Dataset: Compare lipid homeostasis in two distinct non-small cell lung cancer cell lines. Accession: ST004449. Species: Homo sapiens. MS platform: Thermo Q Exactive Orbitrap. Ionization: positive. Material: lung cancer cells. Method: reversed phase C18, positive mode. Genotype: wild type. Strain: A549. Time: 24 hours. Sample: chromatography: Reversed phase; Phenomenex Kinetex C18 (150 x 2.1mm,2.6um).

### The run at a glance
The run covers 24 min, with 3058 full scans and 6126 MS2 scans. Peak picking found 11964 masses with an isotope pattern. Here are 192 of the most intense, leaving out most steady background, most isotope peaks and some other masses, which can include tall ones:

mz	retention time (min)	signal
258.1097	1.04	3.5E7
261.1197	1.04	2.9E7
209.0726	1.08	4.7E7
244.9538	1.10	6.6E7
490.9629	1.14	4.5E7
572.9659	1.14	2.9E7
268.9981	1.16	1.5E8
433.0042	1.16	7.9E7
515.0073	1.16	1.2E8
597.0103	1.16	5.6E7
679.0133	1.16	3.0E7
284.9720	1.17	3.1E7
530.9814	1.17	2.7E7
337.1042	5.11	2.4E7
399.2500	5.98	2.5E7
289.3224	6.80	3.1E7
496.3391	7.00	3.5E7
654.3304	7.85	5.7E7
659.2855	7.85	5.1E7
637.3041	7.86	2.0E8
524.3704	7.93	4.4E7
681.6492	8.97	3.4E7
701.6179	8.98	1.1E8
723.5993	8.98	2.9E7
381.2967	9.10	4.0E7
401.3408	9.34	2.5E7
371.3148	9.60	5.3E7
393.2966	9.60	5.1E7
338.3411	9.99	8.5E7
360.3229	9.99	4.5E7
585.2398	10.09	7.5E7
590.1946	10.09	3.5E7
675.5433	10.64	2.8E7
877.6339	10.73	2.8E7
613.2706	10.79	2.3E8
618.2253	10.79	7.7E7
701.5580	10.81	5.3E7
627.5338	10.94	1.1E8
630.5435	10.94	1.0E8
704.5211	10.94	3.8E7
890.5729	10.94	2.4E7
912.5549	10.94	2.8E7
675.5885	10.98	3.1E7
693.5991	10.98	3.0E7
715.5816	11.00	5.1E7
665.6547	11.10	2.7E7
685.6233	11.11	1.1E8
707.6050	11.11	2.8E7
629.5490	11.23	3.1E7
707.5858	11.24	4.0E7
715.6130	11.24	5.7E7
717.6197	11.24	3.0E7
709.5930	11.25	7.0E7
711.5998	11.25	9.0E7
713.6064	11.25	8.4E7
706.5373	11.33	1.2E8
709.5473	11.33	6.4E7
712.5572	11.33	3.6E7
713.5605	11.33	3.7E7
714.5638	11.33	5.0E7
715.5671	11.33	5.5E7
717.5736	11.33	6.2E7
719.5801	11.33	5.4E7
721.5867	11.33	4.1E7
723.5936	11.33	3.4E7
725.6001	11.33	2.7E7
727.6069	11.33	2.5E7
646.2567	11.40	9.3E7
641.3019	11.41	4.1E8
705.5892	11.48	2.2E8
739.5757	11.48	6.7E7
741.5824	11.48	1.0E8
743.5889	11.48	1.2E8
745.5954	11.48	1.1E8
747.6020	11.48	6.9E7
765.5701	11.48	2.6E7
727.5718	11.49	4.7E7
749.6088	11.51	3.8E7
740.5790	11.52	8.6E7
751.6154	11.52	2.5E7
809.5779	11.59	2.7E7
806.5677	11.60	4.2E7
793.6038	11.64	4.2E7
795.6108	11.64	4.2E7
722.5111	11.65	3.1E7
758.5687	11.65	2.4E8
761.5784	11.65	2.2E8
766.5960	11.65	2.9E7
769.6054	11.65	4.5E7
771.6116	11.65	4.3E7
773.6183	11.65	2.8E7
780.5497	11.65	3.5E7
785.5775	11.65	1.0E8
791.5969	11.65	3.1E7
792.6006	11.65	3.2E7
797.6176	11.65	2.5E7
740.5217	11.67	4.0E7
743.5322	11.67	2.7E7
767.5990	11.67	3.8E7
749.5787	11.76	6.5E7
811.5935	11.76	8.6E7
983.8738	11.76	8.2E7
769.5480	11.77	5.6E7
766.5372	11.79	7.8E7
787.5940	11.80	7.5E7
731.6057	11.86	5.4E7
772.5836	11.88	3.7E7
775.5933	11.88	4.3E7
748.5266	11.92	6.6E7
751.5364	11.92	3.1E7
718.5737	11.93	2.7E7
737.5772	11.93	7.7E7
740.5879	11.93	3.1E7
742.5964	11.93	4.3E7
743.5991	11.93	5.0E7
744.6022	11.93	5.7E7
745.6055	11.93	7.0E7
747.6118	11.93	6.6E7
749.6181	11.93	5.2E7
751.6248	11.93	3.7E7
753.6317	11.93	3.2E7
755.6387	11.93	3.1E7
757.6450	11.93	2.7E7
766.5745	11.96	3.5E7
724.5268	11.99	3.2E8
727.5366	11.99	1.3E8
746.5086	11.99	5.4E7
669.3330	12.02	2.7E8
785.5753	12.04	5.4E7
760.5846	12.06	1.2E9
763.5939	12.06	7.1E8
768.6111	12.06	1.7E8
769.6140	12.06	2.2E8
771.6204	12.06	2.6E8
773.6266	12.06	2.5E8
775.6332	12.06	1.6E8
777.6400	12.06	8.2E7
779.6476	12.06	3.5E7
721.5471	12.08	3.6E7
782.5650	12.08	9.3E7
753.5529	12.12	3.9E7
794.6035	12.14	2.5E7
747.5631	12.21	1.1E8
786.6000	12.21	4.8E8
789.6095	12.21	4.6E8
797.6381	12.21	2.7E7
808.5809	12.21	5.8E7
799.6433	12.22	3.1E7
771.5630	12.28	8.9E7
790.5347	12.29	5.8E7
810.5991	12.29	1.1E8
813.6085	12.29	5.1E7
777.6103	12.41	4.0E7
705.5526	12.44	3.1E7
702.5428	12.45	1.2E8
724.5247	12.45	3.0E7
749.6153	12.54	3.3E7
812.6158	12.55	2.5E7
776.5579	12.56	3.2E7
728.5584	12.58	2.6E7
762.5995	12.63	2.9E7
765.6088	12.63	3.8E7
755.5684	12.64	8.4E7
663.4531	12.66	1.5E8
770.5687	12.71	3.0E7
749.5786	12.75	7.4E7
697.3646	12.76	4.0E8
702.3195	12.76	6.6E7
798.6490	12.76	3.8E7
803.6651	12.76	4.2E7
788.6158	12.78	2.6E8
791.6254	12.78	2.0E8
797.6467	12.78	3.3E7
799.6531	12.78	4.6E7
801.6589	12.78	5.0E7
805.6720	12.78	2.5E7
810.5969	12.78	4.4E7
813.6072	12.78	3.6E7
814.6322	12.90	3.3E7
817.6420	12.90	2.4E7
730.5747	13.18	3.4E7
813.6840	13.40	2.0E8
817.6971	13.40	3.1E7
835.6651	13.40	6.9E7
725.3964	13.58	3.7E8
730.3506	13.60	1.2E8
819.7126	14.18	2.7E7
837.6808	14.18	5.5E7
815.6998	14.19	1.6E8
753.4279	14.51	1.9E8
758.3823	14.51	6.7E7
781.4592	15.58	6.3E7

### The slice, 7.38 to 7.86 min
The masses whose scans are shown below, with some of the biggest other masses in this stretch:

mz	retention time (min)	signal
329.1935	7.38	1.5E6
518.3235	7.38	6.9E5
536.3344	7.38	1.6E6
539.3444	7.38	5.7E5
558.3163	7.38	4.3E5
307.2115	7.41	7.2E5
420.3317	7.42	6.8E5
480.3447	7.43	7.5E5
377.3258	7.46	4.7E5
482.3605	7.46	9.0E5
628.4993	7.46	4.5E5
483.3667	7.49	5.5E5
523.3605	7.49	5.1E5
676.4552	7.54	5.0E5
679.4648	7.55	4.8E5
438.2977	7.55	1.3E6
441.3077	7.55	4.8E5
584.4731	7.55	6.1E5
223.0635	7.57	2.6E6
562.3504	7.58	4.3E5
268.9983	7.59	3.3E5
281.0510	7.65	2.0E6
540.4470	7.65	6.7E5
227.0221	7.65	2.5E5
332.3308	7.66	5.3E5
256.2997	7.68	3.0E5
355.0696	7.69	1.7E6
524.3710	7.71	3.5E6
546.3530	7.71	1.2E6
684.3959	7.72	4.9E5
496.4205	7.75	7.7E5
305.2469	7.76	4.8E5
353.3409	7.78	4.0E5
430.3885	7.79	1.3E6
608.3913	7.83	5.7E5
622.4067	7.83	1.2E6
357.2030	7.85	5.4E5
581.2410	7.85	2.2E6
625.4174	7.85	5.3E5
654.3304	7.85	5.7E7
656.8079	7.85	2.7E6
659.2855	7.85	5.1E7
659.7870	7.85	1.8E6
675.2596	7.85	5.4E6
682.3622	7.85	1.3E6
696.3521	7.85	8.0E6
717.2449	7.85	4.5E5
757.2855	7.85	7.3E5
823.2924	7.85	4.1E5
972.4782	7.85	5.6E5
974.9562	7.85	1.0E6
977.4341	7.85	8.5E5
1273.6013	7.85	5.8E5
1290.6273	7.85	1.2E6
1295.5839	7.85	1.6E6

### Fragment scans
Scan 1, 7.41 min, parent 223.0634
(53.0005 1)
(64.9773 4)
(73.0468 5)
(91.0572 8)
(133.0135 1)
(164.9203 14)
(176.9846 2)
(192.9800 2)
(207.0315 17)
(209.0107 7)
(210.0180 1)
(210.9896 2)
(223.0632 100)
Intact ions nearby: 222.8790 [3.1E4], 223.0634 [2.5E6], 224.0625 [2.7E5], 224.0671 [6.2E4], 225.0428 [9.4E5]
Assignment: Reads as siloxane background ion. (p = 0.95)

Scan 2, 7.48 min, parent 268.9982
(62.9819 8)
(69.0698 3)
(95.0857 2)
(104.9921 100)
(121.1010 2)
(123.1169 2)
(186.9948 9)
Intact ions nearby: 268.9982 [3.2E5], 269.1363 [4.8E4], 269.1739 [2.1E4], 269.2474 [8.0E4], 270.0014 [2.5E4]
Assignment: Probably not a sample metabolite as such: salt cluster ion, C6H9O6Na4+. (p = 0.97)

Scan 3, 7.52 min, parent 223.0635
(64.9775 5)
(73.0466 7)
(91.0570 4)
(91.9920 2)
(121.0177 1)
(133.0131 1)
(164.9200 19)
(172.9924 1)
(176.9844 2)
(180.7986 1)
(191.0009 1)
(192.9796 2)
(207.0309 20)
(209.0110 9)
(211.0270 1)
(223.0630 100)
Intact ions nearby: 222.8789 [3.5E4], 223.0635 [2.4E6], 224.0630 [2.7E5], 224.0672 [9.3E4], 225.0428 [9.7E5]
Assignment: Reads as siloxane background ion. (p = 0.95)

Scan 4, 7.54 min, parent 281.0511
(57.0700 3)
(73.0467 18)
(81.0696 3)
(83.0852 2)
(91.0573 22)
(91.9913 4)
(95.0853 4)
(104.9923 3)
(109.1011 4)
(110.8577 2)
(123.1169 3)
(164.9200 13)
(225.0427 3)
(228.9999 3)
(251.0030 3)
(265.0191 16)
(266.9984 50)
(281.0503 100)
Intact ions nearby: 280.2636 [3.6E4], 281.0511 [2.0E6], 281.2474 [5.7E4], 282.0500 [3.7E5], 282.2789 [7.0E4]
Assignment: Reads as siloxane background ion. (p = 0.95)

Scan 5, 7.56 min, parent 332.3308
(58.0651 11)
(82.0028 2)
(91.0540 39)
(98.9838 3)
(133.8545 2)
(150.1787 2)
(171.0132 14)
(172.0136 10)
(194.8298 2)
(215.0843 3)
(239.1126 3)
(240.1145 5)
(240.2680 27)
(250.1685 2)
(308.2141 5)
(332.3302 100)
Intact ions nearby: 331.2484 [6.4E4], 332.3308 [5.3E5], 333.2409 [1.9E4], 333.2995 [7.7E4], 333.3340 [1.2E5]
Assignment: Tentatively Benzyl-dimethyl-tetradecylammonium, CCCCCCCCCCCCCC[N+](C)(C)Cc1ccccc1 or a related isomer (C23H42N, [M]+). (p = 0.61).
Fragment ions: 58.0651 C3H8N+; 91.0540 C7H7+; 240.2680 C16H34N+ (loss of C7H8); 332.3302 precursor

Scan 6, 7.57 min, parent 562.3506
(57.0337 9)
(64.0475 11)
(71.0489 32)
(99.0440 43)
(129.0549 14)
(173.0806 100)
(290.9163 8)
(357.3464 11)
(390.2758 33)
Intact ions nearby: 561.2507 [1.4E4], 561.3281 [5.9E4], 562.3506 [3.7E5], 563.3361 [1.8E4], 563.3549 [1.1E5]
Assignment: Small ions: 173.0806 C8H13O4+, 129.0549 C6H9O3+, 99.0440 C5H7O2+, 71.0489 C4H7O+, 57.0337 C3H5O+. No formula scored well. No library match.

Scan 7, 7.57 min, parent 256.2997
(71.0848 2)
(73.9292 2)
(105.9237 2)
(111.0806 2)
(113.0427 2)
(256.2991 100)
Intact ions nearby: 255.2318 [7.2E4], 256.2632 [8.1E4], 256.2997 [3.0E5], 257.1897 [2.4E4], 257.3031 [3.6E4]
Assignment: Tentative composition C17H38N+.

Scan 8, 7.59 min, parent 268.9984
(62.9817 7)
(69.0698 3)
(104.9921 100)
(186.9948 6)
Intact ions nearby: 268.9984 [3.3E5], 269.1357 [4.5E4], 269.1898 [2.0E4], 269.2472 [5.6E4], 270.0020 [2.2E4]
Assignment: Probably not a sample metabolite as such: salt cluster ion, C6H9O6Na4+. (p = 0.97)

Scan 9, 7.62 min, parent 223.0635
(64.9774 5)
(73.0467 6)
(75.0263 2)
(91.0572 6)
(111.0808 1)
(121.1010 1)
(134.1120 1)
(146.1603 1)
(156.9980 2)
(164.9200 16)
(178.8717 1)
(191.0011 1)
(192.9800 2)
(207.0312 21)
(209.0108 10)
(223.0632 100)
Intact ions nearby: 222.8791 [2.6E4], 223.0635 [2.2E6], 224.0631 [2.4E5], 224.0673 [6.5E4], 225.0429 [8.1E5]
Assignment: Reads as siloxane background ion. (p = 0.95)

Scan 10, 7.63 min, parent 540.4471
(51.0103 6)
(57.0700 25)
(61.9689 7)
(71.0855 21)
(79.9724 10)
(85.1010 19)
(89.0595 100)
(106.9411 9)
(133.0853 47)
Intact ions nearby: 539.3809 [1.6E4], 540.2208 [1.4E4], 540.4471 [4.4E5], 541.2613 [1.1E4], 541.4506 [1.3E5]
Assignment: Tentatively CCCCCCCCCCCCCCOCCOCCOCCOCCOCCOCCOCCO or a related isomer (C28H58O8, [M+NH4]+). (p = 0.60).
Fragment ions: 57.0700 C4H9+; 71.0855 C5H11+; 85.1010 C6H13+

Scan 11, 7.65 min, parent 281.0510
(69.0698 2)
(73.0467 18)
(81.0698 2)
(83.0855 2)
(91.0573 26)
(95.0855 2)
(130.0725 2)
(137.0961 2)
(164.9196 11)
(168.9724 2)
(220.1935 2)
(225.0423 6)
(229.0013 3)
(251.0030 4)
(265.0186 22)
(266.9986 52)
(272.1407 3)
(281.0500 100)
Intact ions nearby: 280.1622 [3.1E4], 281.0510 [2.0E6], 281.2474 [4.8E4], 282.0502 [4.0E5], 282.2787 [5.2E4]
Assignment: Reads as siloxane background ion. (p = 0.95)

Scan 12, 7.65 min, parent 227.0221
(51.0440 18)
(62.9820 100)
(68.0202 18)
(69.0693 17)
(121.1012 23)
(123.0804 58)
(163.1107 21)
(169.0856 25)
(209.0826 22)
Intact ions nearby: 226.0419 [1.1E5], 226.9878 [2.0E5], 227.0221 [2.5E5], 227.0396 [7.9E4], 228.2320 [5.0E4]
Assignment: Small ions: 69.0693 C5H9+. No formula scored well. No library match. The spectrum may be mixed.

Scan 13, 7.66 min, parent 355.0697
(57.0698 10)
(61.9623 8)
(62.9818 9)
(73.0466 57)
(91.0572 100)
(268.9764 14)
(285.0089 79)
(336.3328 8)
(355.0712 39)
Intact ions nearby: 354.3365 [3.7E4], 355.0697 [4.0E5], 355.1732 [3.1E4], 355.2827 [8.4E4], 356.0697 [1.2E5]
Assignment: Reads as siloxane background ion. (p = 0.95)

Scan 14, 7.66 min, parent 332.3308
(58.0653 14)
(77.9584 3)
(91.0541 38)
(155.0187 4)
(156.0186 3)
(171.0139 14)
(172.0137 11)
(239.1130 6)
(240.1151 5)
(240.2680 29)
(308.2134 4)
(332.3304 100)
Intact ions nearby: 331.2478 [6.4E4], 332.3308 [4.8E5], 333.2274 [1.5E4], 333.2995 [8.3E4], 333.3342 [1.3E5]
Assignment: Tentatively Benzyl-dimethyl-tetradecylammonium, CCCCCCCCCCCCCC[N+](C)(C)Cc1ccccc1 or a related isomer (C23H42N, [M]+). (p = 0.62).
Fragment ions: 58.0653 C3H8N+; 91.0541 C7H7+; 240.2680 C16H34N+ (loss of C7H8); 332.3304 precursor

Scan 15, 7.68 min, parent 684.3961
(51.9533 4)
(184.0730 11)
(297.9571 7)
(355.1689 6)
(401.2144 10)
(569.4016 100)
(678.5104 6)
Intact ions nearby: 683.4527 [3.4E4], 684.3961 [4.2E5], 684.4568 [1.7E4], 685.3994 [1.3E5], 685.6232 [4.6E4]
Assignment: Tentative formulas, best first: C30H65NNaO10P2+ 0.25. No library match.

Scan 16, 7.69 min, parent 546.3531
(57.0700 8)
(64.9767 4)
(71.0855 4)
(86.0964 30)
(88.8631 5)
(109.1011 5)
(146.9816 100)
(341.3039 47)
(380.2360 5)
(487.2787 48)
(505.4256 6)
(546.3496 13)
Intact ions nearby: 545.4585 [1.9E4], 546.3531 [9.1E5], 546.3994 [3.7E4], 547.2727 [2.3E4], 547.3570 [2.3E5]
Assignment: Likely formula C26H54NO7P ([M+Na]+, ion C26H54NNaO7P+). (p = 0.97).
Fragment ions: 57.0700 C4H9+; 71.0855 C5H11+; 86.0964 C5H12N+; 109.1011 C8H13+; 146.9816 C2H5NaO4P+; 341.3039 C21H41O3+; 487.2787 C23H45NaO7P+ (loss of C3H9N); 546.3496 precursor

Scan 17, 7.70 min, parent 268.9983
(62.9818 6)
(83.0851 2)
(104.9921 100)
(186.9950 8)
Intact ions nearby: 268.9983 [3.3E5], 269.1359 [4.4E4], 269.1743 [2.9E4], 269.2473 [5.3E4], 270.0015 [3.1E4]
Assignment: Probably not a sample metabolite as such: salt cluster ion, C6H9O6Na4+. (p = 0.97)

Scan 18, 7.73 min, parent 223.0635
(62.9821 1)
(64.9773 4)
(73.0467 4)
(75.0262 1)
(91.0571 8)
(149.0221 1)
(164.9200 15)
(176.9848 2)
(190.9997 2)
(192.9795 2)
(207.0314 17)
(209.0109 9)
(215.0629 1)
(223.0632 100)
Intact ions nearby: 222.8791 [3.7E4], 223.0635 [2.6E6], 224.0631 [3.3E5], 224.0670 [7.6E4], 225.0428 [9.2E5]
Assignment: Reads as siloxane background ion. (p = 0.95)

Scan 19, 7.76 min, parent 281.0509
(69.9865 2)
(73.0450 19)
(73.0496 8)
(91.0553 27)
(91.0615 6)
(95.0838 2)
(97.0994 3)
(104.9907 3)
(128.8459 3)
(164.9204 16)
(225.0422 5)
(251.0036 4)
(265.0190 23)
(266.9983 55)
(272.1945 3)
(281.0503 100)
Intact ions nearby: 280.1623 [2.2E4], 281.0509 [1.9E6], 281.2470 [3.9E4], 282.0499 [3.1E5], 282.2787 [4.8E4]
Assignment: Reads as siloxane background ion. (p = 0.95)

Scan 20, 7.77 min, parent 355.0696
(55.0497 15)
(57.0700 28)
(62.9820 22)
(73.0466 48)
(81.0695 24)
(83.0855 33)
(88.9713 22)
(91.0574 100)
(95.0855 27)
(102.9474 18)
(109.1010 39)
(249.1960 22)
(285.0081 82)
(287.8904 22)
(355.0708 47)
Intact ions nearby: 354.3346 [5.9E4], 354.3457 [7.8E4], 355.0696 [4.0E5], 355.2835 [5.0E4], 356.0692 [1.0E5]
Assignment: Reads as metal adduct ion. This scan alone may not settle the call. (p = 0.95)

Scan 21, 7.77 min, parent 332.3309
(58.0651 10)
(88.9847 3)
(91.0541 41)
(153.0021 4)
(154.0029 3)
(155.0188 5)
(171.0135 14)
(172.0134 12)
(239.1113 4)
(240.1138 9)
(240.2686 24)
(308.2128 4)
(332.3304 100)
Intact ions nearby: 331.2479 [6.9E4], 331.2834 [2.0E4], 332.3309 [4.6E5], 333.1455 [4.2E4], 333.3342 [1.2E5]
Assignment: Tentatively Benzyl-dimethyl-tetradecylammonium, CCCCCCCCCCCCCC[N+](C)(C)Cc1ccccc1 or a related isomer (C23H42N, [M]+). (p = 0.62).
Fragment ions: 58.0651 C3H8N+; 91.0541 C7H7+; 240.2686 C16H34N+ (loss of C7H8); 332.3304 precursor

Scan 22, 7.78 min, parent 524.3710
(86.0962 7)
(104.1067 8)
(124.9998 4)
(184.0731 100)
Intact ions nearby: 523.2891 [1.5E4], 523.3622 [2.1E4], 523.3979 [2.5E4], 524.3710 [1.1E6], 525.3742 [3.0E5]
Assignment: Comes out with scan 16, and together they fit one molecule, C26H54NO7P, as [M+Na]+ there and [M+H]+ here. Level 3: LPC 18:0 | C26H54NO7P | [M+H]+.
Fragment ions: 86.0962 C5H12N+; 104.1067 C5H14NO+; 124.9998 C2H6O4P+; 184.0731 C5H15NO4P+

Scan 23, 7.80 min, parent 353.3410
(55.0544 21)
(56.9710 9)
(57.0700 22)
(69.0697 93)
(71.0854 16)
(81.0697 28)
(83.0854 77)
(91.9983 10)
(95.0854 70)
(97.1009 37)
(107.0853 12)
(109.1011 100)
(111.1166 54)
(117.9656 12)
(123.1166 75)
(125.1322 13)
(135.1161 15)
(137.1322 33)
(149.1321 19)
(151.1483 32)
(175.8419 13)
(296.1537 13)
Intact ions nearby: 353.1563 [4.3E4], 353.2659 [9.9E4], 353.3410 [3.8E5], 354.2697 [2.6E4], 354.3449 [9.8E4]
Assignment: Likely formula C23H44O2 ([M+H]+, ion C23H45O2+). (p = 0.87).
Fragment ions: 55.0544 C4H7+; 57.0700 C4H9+; 69.0697 C5H9+; 71.0854 C5H11+; 81.0697 C6H9+; 83.0854 C6H11+; 95.0854 C7H11+; 97.1009 C7H13+; 107.0853 C8H11+; 109.1011 C8H13+; 111.1166 C8H15+; 123.1166 C9H15+; 125.1322 C9H17+; 135.1161 C10H15+; 137.1322 C10H17+; 149.1321 C11H17+; 151.1483 C11H19+

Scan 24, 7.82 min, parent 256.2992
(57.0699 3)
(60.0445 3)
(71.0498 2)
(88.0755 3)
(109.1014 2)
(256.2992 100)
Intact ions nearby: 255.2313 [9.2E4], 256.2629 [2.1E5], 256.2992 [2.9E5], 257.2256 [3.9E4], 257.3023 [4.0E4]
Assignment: Tentative composition C17H38N+.

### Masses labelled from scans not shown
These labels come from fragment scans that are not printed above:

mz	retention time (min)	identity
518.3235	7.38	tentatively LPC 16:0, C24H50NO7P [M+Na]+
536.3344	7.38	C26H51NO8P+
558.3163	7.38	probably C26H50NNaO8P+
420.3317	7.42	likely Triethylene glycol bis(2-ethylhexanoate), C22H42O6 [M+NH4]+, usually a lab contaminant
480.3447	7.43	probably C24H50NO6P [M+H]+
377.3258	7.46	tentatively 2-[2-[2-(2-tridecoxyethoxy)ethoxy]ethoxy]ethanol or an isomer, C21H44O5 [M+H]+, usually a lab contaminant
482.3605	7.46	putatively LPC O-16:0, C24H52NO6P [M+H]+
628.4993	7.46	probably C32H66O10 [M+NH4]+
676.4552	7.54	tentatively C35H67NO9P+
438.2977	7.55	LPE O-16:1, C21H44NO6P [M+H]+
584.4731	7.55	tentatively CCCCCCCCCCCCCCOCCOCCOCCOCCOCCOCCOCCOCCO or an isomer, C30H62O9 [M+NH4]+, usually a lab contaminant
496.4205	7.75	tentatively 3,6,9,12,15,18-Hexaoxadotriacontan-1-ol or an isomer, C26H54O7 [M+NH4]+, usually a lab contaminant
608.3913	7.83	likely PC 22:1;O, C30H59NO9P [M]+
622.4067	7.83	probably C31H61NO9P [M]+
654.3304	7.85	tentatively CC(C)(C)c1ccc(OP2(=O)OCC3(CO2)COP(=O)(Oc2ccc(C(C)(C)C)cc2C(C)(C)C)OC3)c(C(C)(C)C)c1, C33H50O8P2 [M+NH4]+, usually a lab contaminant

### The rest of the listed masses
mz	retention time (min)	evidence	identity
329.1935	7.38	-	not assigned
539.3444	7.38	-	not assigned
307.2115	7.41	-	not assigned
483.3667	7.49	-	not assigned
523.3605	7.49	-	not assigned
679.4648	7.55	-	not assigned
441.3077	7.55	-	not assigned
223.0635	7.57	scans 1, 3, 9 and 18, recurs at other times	probably a siloxane background ion (perhaps background, or a peak's tail)
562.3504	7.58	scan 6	not assigned
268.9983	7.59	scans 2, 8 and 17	probably a salt cluster ion
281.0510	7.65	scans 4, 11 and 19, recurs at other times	probably a siloxane background ion (perhaps background, or a peak's tail)
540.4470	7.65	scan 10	tentatively CCCCCCCCCCCCCCOCCOCCOCCOCCOCCOCCOCCO or an isomer, C28H58O8 [M+NH4]+, usually a lab contaminant
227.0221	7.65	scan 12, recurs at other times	not assigned (perhaps background, or a peak's tail)
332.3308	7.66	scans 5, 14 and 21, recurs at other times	tentatively Benzyl-dimethyl-tetradecylammonium or an isomer, C23H42N [M]+, usually a lab contaminant (perhaps background, or a peak's tail)
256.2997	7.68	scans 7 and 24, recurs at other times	tentatively C17H38N+ (perhaps background, or a peak's tail)
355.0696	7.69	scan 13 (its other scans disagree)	probably a siloxane background ion
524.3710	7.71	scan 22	LPC 18:0, C26H54NO7P [M+H]+
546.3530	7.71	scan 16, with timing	probably [M+Na]+ of the molecule that gives 524.3710 (LPC 18:0)
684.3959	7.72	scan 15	not assigned
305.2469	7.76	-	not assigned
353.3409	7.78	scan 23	probably C23H44O2 [M+H]+
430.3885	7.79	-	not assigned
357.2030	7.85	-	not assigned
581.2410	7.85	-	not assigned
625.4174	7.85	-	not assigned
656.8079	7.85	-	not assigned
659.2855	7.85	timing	probably [M+Na]+ of the molecule that gives 654.3304 (C33H50O8P2), usually a lab contaminant
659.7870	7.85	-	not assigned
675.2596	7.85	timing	probably [M+K]+ of the molecule that gives 654.3304 (C33H50O8P2), usually a lab contaminant
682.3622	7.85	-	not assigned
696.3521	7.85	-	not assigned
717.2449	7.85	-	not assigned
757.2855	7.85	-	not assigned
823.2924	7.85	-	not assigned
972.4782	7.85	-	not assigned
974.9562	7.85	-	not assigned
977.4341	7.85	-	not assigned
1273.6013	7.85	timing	probably [2M+H]+ of the molecule that gives 654.3304 (C33H50O8P2), usually a lab contaminant
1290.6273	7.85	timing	probably [2M+NH4]+ of the molecule that gives 654.3304 (C33H50O8P2), usually a lab contaminant
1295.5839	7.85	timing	probably [2M+Na]+ of the molecule that gives 654.3304 (C33H50O8P2), usually a lab contaminant

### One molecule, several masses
- At 7.71 min, 2 masses probably come from one molecule, LPC 18:0 (C26H54NO7P): 524.3710 [M+H]+ and 546.3530 [M+Na]+.
- At 7.85 min, 6 masses probably come from one molecule, tentatively CC(C)(C)c1ccc(OP2(=O)OCC3(CO2)COP(=O)(Oc2ccc(C(C)(C)C)cc2C(C)(C)C)OC3)c(C(C)(C)C)c1 (C33H50O8P2), usually a lab contaminant: 654.3304 [M+NH4]+, 659.2855 [M+Na]+, 675.2596 [M+K]+, 1273.6013 [2M+H]+, 1295.5839 [2M+Na]+ and 1290.6273 [2M+NH4]+.